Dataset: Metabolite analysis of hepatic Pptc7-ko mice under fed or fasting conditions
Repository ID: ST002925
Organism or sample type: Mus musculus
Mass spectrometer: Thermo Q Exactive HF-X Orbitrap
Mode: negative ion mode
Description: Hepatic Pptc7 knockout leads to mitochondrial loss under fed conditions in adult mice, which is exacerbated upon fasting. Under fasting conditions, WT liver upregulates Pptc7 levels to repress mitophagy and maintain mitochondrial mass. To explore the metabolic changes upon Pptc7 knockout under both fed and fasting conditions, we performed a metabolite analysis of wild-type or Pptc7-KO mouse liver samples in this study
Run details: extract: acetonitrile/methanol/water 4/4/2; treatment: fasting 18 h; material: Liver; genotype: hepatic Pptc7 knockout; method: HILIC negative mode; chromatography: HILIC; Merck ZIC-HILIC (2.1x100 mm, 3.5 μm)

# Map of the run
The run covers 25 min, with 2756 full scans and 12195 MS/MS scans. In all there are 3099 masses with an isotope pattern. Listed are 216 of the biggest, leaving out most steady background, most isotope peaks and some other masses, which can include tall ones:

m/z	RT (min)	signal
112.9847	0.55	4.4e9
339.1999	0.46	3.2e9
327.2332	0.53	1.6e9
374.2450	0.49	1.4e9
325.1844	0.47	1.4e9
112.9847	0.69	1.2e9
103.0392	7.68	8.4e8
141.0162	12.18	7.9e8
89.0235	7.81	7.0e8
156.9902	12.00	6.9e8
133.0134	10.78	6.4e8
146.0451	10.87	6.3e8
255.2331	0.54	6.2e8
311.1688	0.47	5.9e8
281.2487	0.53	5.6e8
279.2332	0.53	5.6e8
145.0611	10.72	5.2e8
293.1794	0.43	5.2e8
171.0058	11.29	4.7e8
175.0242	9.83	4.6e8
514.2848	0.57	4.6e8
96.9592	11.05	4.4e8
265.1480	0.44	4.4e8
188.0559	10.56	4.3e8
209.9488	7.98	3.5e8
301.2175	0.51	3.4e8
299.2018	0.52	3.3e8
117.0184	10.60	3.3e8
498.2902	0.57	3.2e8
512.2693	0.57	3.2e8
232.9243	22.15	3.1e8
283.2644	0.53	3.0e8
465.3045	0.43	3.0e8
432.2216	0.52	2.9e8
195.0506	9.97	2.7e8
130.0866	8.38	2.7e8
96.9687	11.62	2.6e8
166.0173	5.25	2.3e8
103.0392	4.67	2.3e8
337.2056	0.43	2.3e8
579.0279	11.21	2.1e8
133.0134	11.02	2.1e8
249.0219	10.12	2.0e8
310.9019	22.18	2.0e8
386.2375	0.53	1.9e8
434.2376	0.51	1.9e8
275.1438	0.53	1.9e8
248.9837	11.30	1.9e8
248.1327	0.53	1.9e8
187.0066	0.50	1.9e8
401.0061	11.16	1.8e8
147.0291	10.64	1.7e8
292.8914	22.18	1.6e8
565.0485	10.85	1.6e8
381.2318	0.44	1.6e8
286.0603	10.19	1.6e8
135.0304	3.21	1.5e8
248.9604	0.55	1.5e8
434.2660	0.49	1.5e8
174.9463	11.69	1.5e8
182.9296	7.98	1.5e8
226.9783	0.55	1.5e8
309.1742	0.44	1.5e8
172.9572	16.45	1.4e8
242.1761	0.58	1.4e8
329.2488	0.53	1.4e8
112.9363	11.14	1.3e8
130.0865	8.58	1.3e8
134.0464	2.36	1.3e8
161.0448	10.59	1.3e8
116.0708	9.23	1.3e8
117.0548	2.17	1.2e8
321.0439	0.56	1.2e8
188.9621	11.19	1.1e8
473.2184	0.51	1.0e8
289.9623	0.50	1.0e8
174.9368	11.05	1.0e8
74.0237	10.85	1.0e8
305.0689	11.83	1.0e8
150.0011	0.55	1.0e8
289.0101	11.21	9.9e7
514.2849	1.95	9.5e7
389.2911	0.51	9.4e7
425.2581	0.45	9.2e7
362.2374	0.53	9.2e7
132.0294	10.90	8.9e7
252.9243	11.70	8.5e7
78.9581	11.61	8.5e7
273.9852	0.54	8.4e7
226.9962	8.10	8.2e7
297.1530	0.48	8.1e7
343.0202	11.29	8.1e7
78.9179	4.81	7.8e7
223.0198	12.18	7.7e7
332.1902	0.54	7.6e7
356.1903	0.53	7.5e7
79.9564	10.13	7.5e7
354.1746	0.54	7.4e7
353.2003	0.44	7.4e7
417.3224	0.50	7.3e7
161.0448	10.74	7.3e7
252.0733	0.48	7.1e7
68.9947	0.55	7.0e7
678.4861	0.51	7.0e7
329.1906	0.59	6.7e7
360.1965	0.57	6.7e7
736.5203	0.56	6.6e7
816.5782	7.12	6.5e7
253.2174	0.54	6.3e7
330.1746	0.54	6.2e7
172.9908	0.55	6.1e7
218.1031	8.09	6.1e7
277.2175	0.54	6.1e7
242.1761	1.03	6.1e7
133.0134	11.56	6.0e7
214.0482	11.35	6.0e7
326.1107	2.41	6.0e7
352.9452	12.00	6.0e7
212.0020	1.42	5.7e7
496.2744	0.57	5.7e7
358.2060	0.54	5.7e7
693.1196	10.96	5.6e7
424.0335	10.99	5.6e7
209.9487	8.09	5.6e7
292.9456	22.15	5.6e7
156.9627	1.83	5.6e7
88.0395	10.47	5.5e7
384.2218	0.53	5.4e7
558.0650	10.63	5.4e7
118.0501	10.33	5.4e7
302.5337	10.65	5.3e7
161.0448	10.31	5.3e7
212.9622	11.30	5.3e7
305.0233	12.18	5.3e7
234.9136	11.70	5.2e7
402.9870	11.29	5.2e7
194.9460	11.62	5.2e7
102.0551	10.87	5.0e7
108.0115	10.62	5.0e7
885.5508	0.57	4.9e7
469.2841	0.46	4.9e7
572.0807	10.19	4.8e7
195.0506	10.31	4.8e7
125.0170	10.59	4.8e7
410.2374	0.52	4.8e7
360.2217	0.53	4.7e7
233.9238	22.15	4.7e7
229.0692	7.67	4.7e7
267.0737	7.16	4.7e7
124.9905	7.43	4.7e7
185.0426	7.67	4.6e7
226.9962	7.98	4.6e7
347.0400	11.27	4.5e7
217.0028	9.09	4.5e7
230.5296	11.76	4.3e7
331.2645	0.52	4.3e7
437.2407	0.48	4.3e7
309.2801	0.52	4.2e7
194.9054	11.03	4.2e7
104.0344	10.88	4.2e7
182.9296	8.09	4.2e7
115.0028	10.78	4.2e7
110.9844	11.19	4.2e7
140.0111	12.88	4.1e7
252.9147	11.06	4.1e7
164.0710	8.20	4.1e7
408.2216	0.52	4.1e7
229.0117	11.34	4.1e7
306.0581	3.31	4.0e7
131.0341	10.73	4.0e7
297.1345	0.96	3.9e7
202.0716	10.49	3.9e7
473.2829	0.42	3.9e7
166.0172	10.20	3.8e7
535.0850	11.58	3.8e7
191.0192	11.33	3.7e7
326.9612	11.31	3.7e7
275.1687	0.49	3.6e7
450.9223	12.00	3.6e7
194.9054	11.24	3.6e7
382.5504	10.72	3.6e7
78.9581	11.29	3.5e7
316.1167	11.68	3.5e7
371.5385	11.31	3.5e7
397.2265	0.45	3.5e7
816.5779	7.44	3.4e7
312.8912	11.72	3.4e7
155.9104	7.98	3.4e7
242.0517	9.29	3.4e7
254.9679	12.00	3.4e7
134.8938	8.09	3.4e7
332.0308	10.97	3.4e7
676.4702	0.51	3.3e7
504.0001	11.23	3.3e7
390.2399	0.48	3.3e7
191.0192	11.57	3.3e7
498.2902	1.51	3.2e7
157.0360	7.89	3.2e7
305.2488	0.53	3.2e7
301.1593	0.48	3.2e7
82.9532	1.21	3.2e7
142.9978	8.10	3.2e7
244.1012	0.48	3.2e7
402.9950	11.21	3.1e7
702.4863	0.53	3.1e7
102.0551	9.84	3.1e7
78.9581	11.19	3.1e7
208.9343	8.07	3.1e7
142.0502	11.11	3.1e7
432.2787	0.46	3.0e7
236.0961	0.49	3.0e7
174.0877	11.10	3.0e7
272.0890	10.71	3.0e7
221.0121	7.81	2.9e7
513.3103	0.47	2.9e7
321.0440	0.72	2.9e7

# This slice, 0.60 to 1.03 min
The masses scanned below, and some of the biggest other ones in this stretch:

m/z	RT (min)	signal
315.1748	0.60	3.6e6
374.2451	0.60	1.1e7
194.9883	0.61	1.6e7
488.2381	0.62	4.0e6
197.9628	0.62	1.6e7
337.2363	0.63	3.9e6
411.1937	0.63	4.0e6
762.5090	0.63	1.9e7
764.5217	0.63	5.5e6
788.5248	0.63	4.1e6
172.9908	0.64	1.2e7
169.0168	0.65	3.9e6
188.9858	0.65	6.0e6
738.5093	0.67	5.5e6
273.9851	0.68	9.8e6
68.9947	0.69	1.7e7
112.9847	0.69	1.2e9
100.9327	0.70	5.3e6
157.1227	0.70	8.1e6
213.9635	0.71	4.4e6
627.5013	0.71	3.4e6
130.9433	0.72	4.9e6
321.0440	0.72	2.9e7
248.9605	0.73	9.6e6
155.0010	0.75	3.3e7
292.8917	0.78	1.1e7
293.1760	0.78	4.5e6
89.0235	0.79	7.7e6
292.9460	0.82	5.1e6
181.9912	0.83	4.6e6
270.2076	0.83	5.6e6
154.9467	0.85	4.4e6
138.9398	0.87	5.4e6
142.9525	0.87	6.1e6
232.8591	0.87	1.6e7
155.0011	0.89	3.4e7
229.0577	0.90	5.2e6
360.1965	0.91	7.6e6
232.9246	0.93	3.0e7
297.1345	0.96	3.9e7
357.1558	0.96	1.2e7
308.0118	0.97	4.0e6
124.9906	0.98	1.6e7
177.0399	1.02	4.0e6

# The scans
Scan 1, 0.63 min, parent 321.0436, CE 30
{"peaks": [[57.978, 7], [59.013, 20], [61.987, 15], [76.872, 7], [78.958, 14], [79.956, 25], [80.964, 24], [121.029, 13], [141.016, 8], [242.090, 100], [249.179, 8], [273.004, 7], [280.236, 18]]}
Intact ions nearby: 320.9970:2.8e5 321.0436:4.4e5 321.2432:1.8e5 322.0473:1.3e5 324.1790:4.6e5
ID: Ion formula C15H13O6S-; adduct and structure open. This scan alone may not settle the call. Much of the strong signal is not assigned to this ion. The spectrum may be mixed.

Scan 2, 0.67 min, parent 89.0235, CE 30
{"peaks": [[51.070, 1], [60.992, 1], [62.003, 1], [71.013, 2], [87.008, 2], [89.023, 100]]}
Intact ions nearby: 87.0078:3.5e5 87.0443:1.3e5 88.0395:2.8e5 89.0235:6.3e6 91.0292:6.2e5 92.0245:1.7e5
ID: Ion C3H5O3-, likely [M-H]- of C3H6O3; structure open.

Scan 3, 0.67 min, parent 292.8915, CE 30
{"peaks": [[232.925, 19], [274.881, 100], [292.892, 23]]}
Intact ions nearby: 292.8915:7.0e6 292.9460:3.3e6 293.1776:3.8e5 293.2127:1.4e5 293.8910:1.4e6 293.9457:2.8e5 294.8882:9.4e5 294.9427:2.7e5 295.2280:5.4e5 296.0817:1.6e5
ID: Reads as inorganic or metal-containing ion. This scan alone may not settle the call. Confidence 0.78.

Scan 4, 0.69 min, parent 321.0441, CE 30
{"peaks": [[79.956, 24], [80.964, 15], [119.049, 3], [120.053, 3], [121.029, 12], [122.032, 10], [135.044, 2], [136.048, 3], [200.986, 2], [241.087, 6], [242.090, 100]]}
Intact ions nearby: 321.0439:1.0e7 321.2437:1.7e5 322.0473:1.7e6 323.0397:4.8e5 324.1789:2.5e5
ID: Ion C15H13O6S-, likely [M-H]- of C15H14O6S; structure open. Much of the strong signal is not assigned to this ion.

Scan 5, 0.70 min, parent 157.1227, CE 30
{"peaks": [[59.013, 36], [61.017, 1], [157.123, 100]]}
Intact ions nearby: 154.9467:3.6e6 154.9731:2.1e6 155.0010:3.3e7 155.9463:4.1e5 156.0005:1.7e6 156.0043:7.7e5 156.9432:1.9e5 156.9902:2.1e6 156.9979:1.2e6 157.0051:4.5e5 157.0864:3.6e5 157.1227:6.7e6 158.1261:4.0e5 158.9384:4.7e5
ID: Ion C9H17O2-, likely [M-H]- of C9H18O2; structure open. This scan alone may not settle the call. Confidence 0.91.
Assigned peaks: 59.013 C2H3O2- loss of C7H14; 157.123 C9H17O2- (precursor)
Chance of each structure for C9H18O2 [M-H]-: Heptyl acetate, CCCCCCCOC(C)=O (25%); 3,5,5-trimethyl-hexanoic acid, CC(CC(=O)O)CC(C)(C)C (6%); something else (69%)

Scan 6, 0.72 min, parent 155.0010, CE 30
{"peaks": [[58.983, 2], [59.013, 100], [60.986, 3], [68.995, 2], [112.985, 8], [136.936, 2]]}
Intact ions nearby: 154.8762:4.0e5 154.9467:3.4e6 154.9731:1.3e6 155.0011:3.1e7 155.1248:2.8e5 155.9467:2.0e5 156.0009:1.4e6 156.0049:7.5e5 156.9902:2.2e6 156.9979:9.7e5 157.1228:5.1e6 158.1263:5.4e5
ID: Ranked ion formulas (unconfirmed): C3H7O5S-, score 0.63. Top candidate: [M-H]- of C3H8O5S.

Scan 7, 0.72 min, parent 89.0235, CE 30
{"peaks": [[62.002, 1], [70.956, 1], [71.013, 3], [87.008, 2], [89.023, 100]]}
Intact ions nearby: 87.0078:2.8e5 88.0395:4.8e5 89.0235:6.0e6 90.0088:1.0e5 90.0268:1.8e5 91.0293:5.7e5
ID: Ion C3H5O3-, likely [M-H]- of C3H6O3; structure open.

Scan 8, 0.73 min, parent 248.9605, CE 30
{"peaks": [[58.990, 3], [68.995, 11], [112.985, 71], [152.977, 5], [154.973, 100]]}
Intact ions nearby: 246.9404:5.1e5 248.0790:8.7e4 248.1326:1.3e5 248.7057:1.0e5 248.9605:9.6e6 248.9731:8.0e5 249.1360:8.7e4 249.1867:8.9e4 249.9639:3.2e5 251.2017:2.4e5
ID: Reads as inorganic or metal-containing ion. Confidence 0.80.

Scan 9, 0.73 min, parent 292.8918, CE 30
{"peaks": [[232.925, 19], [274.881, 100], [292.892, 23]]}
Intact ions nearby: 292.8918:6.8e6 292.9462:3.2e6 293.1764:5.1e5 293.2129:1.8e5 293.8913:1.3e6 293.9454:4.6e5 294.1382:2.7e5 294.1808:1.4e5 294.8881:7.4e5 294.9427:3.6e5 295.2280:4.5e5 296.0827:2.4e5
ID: Reads as inorganic or metal-containing ion. Confidence 0.80.

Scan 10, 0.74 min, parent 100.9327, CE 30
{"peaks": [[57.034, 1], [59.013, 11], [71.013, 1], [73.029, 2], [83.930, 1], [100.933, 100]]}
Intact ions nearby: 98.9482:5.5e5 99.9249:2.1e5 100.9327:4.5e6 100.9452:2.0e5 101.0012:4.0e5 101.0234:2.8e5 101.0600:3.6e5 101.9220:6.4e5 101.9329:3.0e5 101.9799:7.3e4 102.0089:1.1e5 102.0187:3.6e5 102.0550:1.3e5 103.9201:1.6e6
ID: No confident match or formula.

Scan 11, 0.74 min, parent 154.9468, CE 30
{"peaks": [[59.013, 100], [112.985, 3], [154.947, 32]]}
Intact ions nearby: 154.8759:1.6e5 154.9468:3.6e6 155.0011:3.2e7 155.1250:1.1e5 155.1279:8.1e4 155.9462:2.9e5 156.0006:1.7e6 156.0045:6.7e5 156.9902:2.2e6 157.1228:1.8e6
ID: Ion formula probably C2H3O4S2-. Confidence 0.69. The spectrum may be mixed.
Assigned peaks: 59.013 C2H3O2- loss of O2S2; 154.947 C2H3O4S2- (precursor)

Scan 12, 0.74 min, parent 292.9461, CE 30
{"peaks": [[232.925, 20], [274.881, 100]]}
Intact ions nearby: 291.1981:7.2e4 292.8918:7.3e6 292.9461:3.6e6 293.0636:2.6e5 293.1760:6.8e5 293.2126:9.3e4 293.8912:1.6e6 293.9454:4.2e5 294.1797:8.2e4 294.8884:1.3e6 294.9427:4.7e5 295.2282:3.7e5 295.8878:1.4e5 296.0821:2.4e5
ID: Reads as inorganic or metal-containing ion. Confidence 0.80. The spectrum may be mixed.

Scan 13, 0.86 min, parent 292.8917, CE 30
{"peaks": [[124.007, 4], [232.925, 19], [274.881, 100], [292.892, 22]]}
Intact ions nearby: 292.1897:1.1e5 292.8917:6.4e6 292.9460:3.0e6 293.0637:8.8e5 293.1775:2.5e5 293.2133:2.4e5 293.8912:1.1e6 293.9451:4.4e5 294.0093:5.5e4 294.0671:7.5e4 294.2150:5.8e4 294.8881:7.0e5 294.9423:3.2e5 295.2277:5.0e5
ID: Ion formula probably C5H3Cl2O8S-. Confidence 0.70.
Assigned peaks: 232.925 C4H3Cl2O7- loss of COS; 274.881 C5HCl2O7S- loss of H2O; 292.892 C5H3Cl2O8S- (precursor)

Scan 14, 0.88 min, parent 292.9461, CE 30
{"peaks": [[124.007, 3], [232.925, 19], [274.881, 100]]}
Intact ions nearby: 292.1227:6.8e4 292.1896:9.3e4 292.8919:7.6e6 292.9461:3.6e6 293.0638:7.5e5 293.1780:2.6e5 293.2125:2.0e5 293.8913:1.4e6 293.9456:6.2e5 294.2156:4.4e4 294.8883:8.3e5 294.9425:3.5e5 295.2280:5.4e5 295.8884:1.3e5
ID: Reads as inorganic or metal-containing ion. This scan alone may not settle the call. Confidence 0.78. The spectrum may be mixed.

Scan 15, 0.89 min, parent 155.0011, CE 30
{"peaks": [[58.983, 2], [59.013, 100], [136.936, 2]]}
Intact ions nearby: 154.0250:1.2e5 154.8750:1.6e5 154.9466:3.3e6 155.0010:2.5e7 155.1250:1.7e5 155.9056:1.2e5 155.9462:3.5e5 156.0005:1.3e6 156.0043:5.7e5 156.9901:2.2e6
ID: Ranked ion formulas (unconfirmed): C3H7O5S-, score 0.60. Top candidate: [M-H]- of C3H8O5S.

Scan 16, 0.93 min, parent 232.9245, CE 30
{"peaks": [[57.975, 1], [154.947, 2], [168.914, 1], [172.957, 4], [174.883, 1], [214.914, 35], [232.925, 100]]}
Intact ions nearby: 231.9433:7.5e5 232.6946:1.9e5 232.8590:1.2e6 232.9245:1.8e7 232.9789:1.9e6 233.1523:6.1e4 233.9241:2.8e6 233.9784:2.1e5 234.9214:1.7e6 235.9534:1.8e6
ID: Reads as inorganic or metal-containing ion. Confidence 0.80.

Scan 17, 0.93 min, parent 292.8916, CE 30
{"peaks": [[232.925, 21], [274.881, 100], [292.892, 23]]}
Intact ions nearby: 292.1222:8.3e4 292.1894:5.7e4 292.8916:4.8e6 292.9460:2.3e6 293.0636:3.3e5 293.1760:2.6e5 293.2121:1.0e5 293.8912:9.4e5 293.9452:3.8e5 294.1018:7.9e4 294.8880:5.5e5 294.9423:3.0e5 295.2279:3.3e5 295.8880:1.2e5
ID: Ion formula probably C5H3Cl2O8S-. Confidence 0.70.
Assigned peaks: 232.925 C4H3Cl2O7- loss of COS; 274.881 C5HCl2O7S- loss of H2O; 292.892 C5H3Cl2O8S- (precursor)

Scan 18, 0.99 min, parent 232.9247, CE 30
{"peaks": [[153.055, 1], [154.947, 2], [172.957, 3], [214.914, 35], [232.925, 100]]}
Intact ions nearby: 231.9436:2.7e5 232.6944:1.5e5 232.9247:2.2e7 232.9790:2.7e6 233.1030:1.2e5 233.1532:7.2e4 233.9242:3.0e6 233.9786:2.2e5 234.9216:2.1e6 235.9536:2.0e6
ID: Reads as inorganic or metal-containing ion. Confidence 0.80.

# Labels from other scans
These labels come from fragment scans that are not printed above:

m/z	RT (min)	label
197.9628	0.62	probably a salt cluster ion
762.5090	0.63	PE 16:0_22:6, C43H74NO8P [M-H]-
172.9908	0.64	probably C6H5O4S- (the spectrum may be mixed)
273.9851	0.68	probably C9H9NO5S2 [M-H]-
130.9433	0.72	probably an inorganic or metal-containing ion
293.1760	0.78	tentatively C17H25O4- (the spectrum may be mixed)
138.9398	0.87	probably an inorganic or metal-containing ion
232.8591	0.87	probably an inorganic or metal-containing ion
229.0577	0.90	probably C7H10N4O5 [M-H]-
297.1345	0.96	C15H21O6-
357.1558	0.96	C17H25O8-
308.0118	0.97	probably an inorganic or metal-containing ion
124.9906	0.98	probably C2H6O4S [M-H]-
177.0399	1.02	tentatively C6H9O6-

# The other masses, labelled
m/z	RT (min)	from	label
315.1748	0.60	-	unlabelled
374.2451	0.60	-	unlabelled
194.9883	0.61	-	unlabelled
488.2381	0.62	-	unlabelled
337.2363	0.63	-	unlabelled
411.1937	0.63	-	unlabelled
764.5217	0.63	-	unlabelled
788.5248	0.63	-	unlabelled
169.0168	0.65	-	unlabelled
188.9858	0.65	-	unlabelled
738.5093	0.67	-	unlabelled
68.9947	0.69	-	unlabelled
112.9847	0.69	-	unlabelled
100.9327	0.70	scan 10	unlabelled
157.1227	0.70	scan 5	probably C9H18O2 [M-H]-
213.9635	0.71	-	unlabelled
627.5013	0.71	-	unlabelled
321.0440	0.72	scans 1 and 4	probably C15H14O6S [M-H]- (the spectrum may be mixed)
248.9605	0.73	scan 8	probably an inorganic or metal-containing ion
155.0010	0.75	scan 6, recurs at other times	unlabelled (perhaps background, or a peak's tail)
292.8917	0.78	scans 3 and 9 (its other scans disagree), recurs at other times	probably an inorganic or metal-containing ion (perhaps background, or a peak's tail)
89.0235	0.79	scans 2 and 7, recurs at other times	probably C3H6O3 [M-H]- (perhaps background, or a peak's tail)
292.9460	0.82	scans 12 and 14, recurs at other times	probably an inorganic or metal-containing ion (perhaps background, or a peak's tail)
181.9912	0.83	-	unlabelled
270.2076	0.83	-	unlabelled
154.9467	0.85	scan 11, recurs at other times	tentatively C2H3O4S2- (the spectrum may be mixed) (perhaps background, or a peak's tail)
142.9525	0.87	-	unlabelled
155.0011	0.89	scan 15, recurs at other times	unlabelled (perhaps background, or a peak's tail)
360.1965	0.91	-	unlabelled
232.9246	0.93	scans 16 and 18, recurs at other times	probably an inorganic or metal-containing ion (perhaps background, or a peak's tail)